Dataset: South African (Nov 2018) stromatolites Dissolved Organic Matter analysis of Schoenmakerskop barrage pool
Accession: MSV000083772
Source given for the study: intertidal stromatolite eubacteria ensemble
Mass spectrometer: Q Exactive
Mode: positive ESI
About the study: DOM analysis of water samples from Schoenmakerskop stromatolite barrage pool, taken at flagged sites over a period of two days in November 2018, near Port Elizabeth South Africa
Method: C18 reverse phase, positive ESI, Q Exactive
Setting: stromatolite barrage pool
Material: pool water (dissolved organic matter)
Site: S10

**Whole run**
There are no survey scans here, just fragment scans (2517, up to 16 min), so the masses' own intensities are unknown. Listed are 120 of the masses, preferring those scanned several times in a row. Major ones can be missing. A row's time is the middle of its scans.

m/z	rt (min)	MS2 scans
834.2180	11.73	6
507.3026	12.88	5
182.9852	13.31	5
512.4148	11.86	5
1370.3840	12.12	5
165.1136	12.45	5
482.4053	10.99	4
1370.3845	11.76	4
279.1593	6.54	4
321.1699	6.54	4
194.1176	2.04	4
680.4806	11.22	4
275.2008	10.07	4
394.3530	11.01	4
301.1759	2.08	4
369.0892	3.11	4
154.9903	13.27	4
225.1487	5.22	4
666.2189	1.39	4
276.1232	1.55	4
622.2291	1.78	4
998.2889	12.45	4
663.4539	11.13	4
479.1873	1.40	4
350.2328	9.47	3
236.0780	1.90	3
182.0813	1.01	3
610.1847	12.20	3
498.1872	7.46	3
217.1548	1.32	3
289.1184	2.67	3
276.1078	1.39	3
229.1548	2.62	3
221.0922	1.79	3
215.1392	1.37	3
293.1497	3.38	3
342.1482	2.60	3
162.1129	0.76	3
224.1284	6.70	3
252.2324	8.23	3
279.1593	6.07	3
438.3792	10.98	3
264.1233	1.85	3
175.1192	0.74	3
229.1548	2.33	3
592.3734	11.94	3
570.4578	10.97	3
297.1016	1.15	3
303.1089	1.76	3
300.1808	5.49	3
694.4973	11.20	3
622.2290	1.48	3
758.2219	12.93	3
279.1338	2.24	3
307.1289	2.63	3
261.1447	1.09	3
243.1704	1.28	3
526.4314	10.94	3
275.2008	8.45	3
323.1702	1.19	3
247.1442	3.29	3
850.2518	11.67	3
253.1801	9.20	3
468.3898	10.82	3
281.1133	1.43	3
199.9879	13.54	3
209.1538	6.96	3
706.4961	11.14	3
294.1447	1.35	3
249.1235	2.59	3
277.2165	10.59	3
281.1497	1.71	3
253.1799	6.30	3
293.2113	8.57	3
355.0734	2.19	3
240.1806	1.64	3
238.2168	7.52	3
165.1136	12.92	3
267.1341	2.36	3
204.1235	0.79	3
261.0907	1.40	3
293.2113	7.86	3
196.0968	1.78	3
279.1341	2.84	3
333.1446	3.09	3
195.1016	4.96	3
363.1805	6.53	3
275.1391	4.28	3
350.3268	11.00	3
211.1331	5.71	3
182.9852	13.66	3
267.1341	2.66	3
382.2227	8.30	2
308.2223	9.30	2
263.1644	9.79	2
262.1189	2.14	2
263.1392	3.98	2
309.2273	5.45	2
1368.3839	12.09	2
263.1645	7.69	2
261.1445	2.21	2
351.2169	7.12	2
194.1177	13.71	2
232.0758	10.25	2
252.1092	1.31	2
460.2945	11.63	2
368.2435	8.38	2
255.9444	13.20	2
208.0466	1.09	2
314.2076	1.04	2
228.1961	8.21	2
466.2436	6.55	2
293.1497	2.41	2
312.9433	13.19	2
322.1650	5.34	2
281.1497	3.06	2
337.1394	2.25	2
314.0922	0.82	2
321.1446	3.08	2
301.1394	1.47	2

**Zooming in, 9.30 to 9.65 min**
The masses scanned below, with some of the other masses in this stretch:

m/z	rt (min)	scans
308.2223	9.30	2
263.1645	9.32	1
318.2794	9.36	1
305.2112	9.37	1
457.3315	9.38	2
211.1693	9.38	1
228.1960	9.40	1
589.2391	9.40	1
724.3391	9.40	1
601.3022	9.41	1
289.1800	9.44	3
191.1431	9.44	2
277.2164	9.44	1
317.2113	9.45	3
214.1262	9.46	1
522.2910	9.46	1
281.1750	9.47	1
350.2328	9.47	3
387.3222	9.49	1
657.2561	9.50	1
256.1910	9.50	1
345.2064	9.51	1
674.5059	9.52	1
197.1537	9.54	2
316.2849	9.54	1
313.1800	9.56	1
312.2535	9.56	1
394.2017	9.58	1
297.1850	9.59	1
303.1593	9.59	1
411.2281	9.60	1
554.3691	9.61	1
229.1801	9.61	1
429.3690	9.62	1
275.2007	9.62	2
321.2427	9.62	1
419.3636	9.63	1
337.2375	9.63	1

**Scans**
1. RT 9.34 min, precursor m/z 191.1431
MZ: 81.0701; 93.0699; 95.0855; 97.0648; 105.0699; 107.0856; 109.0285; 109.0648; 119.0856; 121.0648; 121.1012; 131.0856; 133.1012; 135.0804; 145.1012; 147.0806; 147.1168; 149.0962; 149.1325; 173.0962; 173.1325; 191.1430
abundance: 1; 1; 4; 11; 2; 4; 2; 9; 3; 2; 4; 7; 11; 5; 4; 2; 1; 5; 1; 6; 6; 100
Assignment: Composition C13H19O+; not identified further. Estimated probability 1.00.
Annotated peaks:
- 81.0701: C6H9+
- 93.0699: C7H9+ loss of C6H10O
- 95.0855: C7H11+ loss of C6H8O
- 97.0648: C6H9O+ loss of C7H10
- 105.0699: C8H9+ loss of C5H10O
- 107.0856: C8H11+ loss of C5H8O
- 109.0648: C7H9O+ loss of C6H10
- 119.0856: C9H11+ loss of C4H8O
- 121.0648: C8H9O+ loss of C5H10
- 131.0856: C10H11+ loss of C3H8O
- 133.1012: C10H13+ loss of C3H6O
- 135.0804: C9H11O+ loss of C4H8
- 145.1012: C11H13+ loss of C2H6O
- 147.0806: C10H11O+ loss of C3H8
- 147.1168: C11H15+ loss of C2H4O
- 149.0962: C10H13O+ loss of C3H6
- 149.1325: C11H17+ loss of C2H2O
- 173.1325: C13H17+ loss of H2O
- 191.1430: precursor

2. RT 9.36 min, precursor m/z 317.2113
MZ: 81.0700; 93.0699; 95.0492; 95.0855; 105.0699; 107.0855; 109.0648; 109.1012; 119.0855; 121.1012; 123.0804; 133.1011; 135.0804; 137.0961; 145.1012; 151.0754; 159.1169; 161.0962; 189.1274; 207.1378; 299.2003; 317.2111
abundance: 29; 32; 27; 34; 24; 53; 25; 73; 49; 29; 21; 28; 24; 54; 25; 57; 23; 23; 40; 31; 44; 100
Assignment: Composition C20H29O3+; not identified further. Estimated probability 1.00.
Annotated peaks:
- 81.0700: C6H9+
- 93.0699: C7H9+
- 95.0492: C6H7O+
- 95.0855: C7H11+
- 105.0699: C8H9+
- 107.0855: C8H11+
- 109.0648: C7H9O+
- 109.1012: C8H13+
- 119.0855: C9H11+
- 123.0804: C8H11O+
- 133.1011: C10H13+
- 135.0804: C9H11O+
- 137.0961: C9H13O+
- 145.1012: C11H13+
- 151.0754: C9H11O2+
- 159.1169: C12H15+
- 161.0962: C11H13O+
- 189.1274: C13H17O+
- 207.1378: C13H19O2+
- 299.2003: C20H27O2+ loss of H2O
- 317.2111: precursor

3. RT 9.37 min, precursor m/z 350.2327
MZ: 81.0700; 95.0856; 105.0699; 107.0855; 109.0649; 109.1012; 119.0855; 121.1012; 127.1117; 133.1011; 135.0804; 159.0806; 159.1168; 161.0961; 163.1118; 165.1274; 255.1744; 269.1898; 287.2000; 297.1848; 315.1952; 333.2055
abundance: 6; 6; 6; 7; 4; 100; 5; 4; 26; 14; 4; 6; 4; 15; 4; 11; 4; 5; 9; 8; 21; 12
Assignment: Ion C20H32NO4+, likely [M+NH4]+ of C20H28O4; structure open. Estimated probability 0.99.
Annotated peaks:
- 81.0700: C6H9+
- 95.0856: C7H11+
- 105.0699: C8H9+
- 107.0855: C8H11+
- 109.0649: C7H9O+
- 109.1012: C8H13+
- 119.0855: C9H11+
- 127.1117: C8H15O+
- 133.1011: C10H13+
- 159.0806: C11H11O+
- 161.0961: C11H13O+
- 163.1118: C11H15O+
- 165.1274: C11H17O+
- 255.1744: C18H23O+
- 269.1898: C19H25O+
- 287.2000: C19H27O2+ loss of CH5NO2
- 297.1848: C20H25O2+ loss of 2 H2O + NH3
- 315.1952: C20H27O3+ loss of H2O + NH3
- 333.2055: C20H29O4+ loss of NH3

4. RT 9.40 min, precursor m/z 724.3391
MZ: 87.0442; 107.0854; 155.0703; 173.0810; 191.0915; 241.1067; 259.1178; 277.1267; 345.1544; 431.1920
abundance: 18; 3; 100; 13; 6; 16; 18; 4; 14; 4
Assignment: Ion C32H54NO17+, likely [M+NH4]+ of C32H50O17; structure open. Estimated probability 0.97.
Annotated peaks:
- 87.0442: C4H7O2+
- 155.0703: C8H11O3+
- 173.0810: C8H13O4+
- 191.0915: C8H15O5+
- 241.1067: C12H17O5+
- 259.1178: C12H19O6+
- 345.1544: C16H25O8+
Ranked candidates for C32H50O17 [M+NH4]+:
- CC(O)CC(=O)OC(C)CC(=O)OC(C)CC(=O)OC(C)CC(=O)OC(C)CC(=O)OC(C)CC(=O)OC(C)CC(=O)OC(C)CC(=O)O (in silico), p=0.24
- not listed, p=0.76

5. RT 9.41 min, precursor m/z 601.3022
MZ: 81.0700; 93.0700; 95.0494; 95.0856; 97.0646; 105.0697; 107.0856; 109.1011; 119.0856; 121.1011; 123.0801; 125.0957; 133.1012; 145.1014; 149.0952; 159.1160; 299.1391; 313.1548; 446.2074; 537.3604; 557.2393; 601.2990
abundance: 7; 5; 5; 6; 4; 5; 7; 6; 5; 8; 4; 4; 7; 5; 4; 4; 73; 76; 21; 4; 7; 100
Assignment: Ion C34H41N4O6+, likely [M+H]+ of C34H40N4O6; structure open. Estimated probability 0.91. Likely class: Tetrapyrroles and derivatives.
Annotated peaks:
- 81.0700: C6H9+
- 93.0700: C7H9+
- 95.0494: C6H7O+
- 95.0856: C7H11+
- 97.0646: C6H9O+
- 105.0697: C8H9+
- 107.0856: C8H11+
- 109.1011: C8H13+
- 119.0856: C9H11+
- 123.0801: C8H11O+
- 125.0957: C8H13O+
- 133.1012: C10H13+
- 145.1014: C11H13+
- 149.0952: C10H13O+
- 159.1160: C12H15+
- 299.1391: C17H19N2O3+
- 313.1548: C18H21N2O3+
- 446.2074: C26H28N3O4+
- 557.2393: C31H33N4O6+ loss of C3H8
- 601.2990: precursor

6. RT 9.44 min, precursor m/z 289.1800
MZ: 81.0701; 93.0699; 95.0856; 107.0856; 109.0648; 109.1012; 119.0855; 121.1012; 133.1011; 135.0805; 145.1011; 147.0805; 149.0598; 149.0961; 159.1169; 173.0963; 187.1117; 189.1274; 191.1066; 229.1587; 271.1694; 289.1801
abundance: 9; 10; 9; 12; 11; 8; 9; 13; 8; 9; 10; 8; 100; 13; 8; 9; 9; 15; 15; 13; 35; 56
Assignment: Composition C18H25O3+; not identified further. Estimated probability 1.00.
Annotated peaks:
- 81.0701: C6H9+
- 93.0699: C7H9+
- 95.0856: C7H11+
- 107.0856: C8H11+
- 109.0648: C7H9O+
- 109.1012: C8H13+
- 119.0855: C9H11+
- 133.1011: C10H13+
- 135.0805: C9H11O+
- 145.1011: C11H13+
- 147.0805: C10H11O+
- 149.0598: C9H9O2+
- 149.0961: C10H13O+
- 159.1169: C12H15+
- 173.0963: C12H13O+
- 187.1117: C13H15O+
- 189.1274: C13H17O+
- 191.1066: C12H15O2+ loss of C6H10O
- 229.1587: C16H21O+ loss of C2H4O2
- 271.1694: C18H23O2+ loss of H2O
- 289.1801: precursor

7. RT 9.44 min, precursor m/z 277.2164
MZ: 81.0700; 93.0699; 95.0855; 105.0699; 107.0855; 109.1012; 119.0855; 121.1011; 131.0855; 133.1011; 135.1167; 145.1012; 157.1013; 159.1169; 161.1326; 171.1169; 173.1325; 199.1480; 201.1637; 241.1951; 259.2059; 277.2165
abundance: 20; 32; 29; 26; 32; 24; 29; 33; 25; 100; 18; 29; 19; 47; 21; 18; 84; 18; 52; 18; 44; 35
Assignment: Composition C18H29O2+; not identified further. Estimated probability 1.00.
Annotated peaks:
- 81.0700: C6H9+
- 93.0699: C7H9+
- 95.0855: C7H11+
- 105.0699: C8H9+
- 107.0855: C8H11+
- 109.1012: C8H13+
- 119.0855: C9H11+
- 131.0855: C10H11+
- 133.1011: C10H13+
- 135.1167: C10H15+
- 145.1012: C11H13+
- 159.1169: C12H15+
- 161.1326: C12H17+
- 173.1325: C13H17+
- 199.1480: C15H19+
- 201.1637: C15H21+ loss of C3H8O2
- 241.1951: C18H25+ loss of 2 H2O
- 259.2059: C18H27O+ loss of H2O
- 277.2165: precursor

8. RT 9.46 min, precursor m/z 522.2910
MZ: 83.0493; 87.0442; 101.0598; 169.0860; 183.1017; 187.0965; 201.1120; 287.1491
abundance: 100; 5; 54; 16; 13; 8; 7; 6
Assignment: Ion C24H44NO11+, likely [M+NH4]+ of C24H40O11; structure open. Estimated probability 0.99. Likely class: Carboxylic acids and derivatives.
Annotated peaks:
- 83.0493: C5H7O+
- 87.0442: C4H7O2+
- 101.0598: C5H9O2+
- 169.0860: C9H13O3+
- 183.1017: C10H15O3+
- 187.0965: C9H15O4+
- 201.1120: C10H17O4+
- 287.1491: C14H23O6+

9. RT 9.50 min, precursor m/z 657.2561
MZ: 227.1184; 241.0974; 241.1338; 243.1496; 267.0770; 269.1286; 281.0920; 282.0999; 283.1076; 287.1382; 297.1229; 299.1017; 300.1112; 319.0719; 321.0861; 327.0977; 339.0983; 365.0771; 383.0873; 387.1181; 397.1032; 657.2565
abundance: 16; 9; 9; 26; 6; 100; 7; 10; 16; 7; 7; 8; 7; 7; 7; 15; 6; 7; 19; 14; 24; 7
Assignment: Ranked ion formulas (unconfirmed): C35H37N4O9+, score 0.09. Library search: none.

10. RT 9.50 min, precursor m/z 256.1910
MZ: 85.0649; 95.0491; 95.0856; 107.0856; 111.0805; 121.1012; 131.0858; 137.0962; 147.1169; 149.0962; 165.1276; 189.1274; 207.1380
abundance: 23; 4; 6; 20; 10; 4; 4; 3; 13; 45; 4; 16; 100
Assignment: Ion C14H26NO3+, likely [M+NH4]+ of C14H22O3; structure open. Estimated probability 0.99.
Annotated peaks:
- 85.0649: C5H9O+
- 95.0491: C6H7O+
- 95.0856: C7H11+
- 107.0856: C8H11+
- 111.0805: C7H11O+
- 147.1169: C11H15+
- 189.1274: C13H17O+
- 207.1380: C13H19O2+

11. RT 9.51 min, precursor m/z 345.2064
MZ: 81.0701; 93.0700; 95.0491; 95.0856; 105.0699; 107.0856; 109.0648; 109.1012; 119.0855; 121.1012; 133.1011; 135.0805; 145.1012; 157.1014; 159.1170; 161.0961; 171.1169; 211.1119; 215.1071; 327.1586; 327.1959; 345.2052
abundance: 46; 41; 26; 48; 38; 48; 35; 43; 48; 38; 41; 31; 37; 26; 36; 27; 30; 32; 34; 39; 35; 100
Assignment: Composition C21H29O4+; not identified further. Estimated probability 1.00.
Annotated peaks:
- 81.0701: C6H9+
- 93.0700: C7H9+
- 95.0491: C6H7O+
- 95.0856: C7H11+
- 105.0699: C8H9+
- 107.0856: C8H11+
- 109.0648: C7H9O+
- 109.1012: C8H13+
- 119.0855: C9H11+
- 133.1011: C10H13+
- 135.0805: C9H11O+
- 145.1012: C11H13+
- 157.1014: C12H13+
- 159.1170: C12H15+
- 161.0961: C11H13O+
- 171.1169: C13H15+
- 211.1119: C15H15O+
- 215.1071: C14H15O2+
- 327.1959: C21H27O3+ loss of H2O
- 345.2052: precursor

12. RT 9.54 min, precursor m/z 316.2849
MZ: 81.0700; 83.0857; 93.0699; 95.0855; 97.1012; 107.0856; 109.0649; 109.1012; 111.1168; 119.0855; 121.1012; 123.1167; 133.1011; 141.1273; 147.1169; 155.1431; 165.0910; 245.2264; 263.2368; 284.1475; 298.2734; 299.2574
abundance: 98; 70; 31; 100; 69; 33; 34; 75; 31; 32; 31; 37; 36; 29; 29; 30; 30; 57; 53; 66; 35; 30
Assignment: Composition C18H38NO3+; not identified further. Estimated probability 1.00.
Annotated peaks:
- 81.0700: C6H9+
- 83.0857: C6H11+
- 93.0699: C7H9+
- 95.0855: C7H11+
- 97.1012: C7H13+
- 107.0856: C8H11+
- 109.0649: C7H9O+
- 109.1012: C8H13+
- 111.1168: C8H15+
- 119.0855: C9H11+
- 123.1167: C9H15+
- 133.1011: C10H13+
- 141.1273: C9H17O+
- 147.1169: C11H15+
- 155.1431: C10H19O+
- 245.2264: C18H29+
- 263.2368: C18H31O+ loss of 2 H2O + NH3
- 298.2734: C18H36NO2+ loss of H2O
- 299.2574: C18H35O3+ loss of NH3

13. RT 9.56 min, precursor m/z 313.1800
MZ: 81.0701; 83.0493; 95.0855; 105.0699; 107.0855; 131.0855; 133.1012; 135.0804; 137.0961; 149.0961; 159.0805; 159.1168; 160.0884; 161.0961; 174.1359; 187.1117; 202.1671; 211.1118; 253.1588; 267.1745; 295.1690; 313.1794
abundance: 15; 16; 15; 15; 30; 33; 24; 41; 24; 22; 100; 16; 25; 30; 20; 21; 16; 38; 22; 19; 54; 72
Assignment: Composition C20H25O3+; not identified further. Estimated probability 1.00.
Annotated peaks:
- 81.0701: C6H9+
- 83.0493: C5H7O+
- 95.0855: C7H11+
- 105.0699: C8H9+
- 107.0855: C8H11+
- 131.0855: C10H11+
- 133.1012: C10H13+
- 135.0804: C9H11O+
- 137.0961: C9H13O+
- 149.0961: C10H13O+
- 159.0805: C11H11O+
- 159.1168: C12H15+
- 160.0884: C11H12O+•
- 161.0961: C11H13O+
- 187.1117: C13H15O+
- 211.1118: C15H15O+
- 253.1588: C18H21O+ loss of C2H4O2
- 267.1745: C19H23O+ loss of CH2O2
- 295.1690: C20H23O2+ loss of H2O
- 313.1794: precursor

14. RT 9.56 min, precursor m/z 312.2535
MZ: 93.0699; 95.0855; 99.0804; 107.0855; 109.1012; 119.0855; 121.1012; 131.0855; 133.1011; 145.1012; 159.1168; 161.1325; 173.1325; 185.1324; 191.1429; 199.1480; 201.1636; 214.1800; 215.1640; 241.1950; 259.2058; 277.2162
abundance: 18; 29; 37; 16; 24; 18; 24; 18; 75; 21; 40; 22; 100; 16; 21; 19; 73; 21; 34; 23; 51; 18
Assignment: Composition C18H34NO3+; not identified further. Estimated probability 0.94.
Annotated peaks:
- 93.0699: C7H9+
- 95.0855: C7H11+
- 99.0804: C6H11O+
- 107.0855: C8H11+
- 109.1012: C8H13+
- 119.0855: C9H11+
- 131.0855: C10H11+
- 133.1011: C10H13+
- 145.1012: C11H13+
- 159.1168: C12H15+
- 161.1325: C12H17+
- 199.1480: C15H19+
- 201.1636: C15H21+
- 214.1800: C12H24NO2+ loss of C6H10O
- 215.1640: C12H23O3+ loss of C6H11N
- 241.1950: C18H25+
- 259.2058: C18H27O+ loss of 2 H2O + NH3
- 277.2162: C18H29O2+ loss of H2O + NH3

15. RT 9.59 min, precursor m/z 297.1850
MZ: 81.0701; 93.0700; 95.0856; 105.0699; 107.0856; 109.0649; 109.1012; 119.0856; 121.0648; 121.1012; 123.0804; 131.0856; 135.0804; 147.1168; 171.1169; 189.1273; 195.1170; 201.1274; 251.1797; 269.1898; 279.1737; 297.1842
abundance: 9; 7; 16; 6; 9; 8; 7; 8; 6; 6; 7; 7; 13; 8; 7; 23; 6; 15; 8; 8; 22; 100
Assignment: Composition C20H25O2+; not identified further. Estimated probability 1.00.
Annotated peaks:
- 81.0701: C6H9+
- 93.0700: C7H9+
- 95.0856: C7H11+
- 105.0699: C8H9+
- 107.0856: C8H11+
- 109.0649: C7H9O+
- 109.1012: C8H13+
- 119.0856: C9H11+
- 121.0648: C8H9O+
- 123.0804: C8H11O+
- 131.0856: C10H11+
- 135.0804: C9H11O+
- 147.1168: C11H15+
- 171.1169: C13H15+
- 189.1273: C13H17O+
- 195.1170: C15H15+
- 201.1274: C14H17O+ loss of C6H8O
- 251.1797: C19H23+ loss of CH2O2
- 269.1898: C19H25O+ loss of CO
- 279.1737: C20H23O+ loss of H2O
- 297.1842: precursor

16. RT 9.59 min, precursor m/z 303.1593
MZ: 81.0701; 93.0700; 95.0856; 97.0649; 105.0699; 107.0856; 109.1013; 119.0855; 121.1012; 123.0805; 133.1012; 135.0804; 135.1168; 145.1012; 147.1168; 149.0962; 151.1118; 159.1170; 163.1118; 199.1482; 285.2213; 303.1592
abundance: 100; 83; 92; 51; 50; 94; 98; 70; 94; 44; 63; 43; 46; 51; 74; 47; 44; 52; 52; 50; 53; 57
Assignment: Composition C18H23O4+; not identified further. Estimated probability 0.99.
Annotated peaks:
- 81.0701: C6H9+
- 93.0700: C7H9+
- 95.0856: C7H11+
- 97.0649: C6H9O+
- 105.0699: C8H9+
- 107.0856: C8H11+
- 109.1013: C8H13+
- 119.0855: C9H11+
- 123.0805: C8H11O+
- 133.1012: C10H13+
- 135.0804: C9H11O+
- 135.1168: C10H15+
- 145.1012: C11H13+
- 147.1168: C11H15+
- 149.0962: C10H13O+
- 151.1118: C10H15O+
- 159.1170: C12H15+
- 163.1118: C11H15O+
- 199.1482: C15H19+
- 303.1592: precursor

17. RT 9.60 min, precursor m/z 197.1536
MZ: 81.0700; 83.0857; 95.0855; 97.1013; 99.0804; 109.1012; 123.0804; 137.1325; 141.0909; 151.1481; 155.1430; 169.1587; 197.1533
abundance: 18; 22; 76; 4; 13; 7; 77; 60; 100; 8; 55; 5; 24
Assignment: Composition C12H21O2+; not identified further. Estimated probability 1.00.
Annotated peaks:
- 81.0700: C6H9+
- 83.0857: C6H11+
- 95.0855: C7H11+
- 99.0804: C6H11O+ loss of C6H10O
- 109.1012: C8H13+ loss of C4H8O2
- 123.0804: C8H11O+ loss of C4H10O
- 137.1325: C10H17+ loss of C2H4O2
- 141.0909: C8H13O2+ loss of C4H8
- 151.1481: C11H19+ loss of CH2O2
- 155.1430: C10H19O+ loss of C2H2O
- 169.1587: C11H21O+ loss of CO
- 197.1533: precursor

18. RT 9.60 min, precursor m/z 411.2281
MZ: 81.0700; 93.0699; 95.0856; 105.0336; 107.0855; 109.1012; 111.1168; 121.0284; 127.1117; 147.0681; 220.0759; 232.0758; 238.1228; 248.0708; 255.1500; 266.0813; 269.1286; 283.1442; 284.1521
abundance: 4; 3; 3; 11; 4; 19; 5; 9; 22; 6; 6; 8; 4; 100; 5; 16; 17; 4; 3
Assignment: Low-mass fragments fit 127.1117 C8H15O+, 109.1012 C8H13+. Ranked ion formulas (unconfirmed): C24H31N2O4+, score 0.33. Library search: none.

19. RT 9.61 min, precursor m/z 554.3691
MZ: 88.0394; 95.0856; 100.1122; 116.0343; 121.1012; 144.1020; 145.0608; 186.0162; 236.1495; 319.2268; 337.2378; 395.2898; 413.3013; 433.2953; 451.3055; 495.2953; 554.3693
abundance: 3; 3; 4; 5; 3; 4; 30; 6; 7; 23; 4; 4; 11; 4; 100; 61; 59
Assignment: Losses from the precursor: C3H9N to 495.2953. Low-mass fragments fit 145.0608 C5H9N2O3+. No confident formula. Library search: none.

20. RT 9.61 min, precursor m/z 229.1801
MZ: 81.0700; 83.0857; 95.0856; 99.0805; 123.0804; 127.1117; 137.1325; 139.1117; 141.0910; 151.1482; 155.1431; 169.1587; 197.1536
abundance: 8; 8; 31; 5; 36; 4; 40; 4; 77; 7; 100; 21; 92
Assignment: Ion C13H25O3+, likely [M+H]+ of C13H24O3; structure open. Estimated probability 0.99.
Annotated peaks:
- 81.0700: C6H9+
- 83.0857: C6H11+
- 95.0856: C7H11+
- 99.0805: C6H11O+
- 123.0804: C8H11O+
- 127.1117: C8H15O+
- 137.1325: C10H17+ loss of C3H8O3
- 139.1117: C9H15O+ loss of C4H10O2
- 141.0910: C8H13O2+ loss of C5H12O
- 151.1482: C11H19+ loss of C2H6O3
- 155.1431: C10H19O+ loss of C3H6O2
- 169.1587: C11H21O+ loss of C2H4O2
- 197.1536: C12H21O2+ loss of CH4O

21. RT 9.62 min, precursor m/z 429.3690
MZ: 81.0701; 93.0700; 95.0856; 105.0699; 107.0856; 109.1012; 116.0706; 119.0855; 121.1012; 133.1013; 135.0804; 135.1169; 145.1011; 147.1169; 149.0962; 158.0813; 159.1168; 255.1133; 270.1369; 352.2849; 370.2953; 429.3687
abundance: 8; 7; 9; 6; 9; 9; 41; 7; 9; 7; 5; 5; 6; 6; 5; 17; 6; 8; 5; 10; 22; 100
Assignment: Composition C24H49N2O4+; not identified further. Estimated probability 0.95.
Annotated peaks:
- 81.0701: C6H9+
- 93.0700: C7H9+
- 95.0856: C7H11+
- 105.0699: C8H9+
- 107.0856: C8H11+
- 109.1012: C8H13+
- 116.0706: C5H10NO2+
- 119.0855: C9H11+
- 133.1013: C10H13+
- 135.0804: C9H11O+
- 135.1169: C10H15+
- 145.1011: C11H13+
- 147.1169: C11H15+
- 149.0962: C10H13O+
- 158.0813: C7H12NO3+
- 159.1168: C12H15+
- 352.2849: C21H38NO3+
- 370.2953: C21H40NO4+ loss of C3H9N
- 429.3687: precursor

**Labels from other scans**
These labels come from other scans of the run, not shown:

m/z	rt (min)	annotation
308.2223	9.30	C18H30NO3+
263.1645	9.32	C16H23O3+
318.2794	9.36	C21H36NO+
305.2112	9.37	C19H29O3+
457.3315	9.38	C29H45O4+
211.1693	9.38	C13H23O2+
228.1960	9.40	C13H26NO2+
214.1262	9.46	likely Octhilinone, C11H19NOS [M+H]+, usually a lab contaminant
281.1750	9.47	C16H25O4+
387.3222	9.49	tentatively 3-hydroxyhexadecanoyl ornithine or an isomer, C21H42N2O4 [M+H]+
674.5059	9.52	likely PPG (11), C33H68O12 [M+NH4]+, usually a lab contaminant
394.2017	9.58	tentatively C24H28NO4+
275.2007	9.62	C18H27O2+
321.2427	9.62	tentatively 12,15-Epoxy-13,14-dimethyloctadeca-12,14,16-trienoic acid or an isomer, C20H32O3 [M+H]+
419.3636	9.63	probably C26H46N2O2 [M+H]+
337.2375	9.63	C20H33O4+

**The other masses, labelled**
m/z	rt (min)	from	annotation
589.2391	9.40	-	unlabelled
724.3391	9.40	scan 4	probably C32H50O17 [M+NH4]+
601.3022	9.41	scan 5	probably C34H40N4O6 [M+H]+
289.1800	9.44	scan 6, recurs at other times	C18H25O3+ (perhaps background, or a peak's tail)
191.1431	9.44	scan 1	C13H19O+
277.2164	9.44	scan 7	C18H29O2+
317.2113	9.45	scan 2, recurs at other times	C20H29O3+ (perhaps background, or a peak's tail)
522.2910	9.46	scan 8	probably C24H40O11 [M+NH4]+
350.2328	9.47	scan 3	probably C20H28O4 [M+NH4]+
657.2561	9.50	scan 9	unlabelled
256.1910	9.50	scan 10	probably C14H22O3 [M+NH4]+
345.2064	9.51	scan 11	C21H29O4+
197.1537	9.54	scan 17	C12H21O2+
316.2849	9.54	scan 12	C18H38NO3+
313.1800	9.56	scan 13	C20H25O3+
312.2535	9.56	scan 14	C18H34NO3+
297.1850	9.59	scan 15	C20H25O2+
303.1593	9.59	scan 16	C18H23O4+
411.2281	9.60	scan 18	unlabelled
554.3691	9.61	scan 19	unlabelled
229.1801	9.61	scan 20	probably C13H24O3 [M+H]+
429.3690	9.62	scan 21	C24H49N2O4+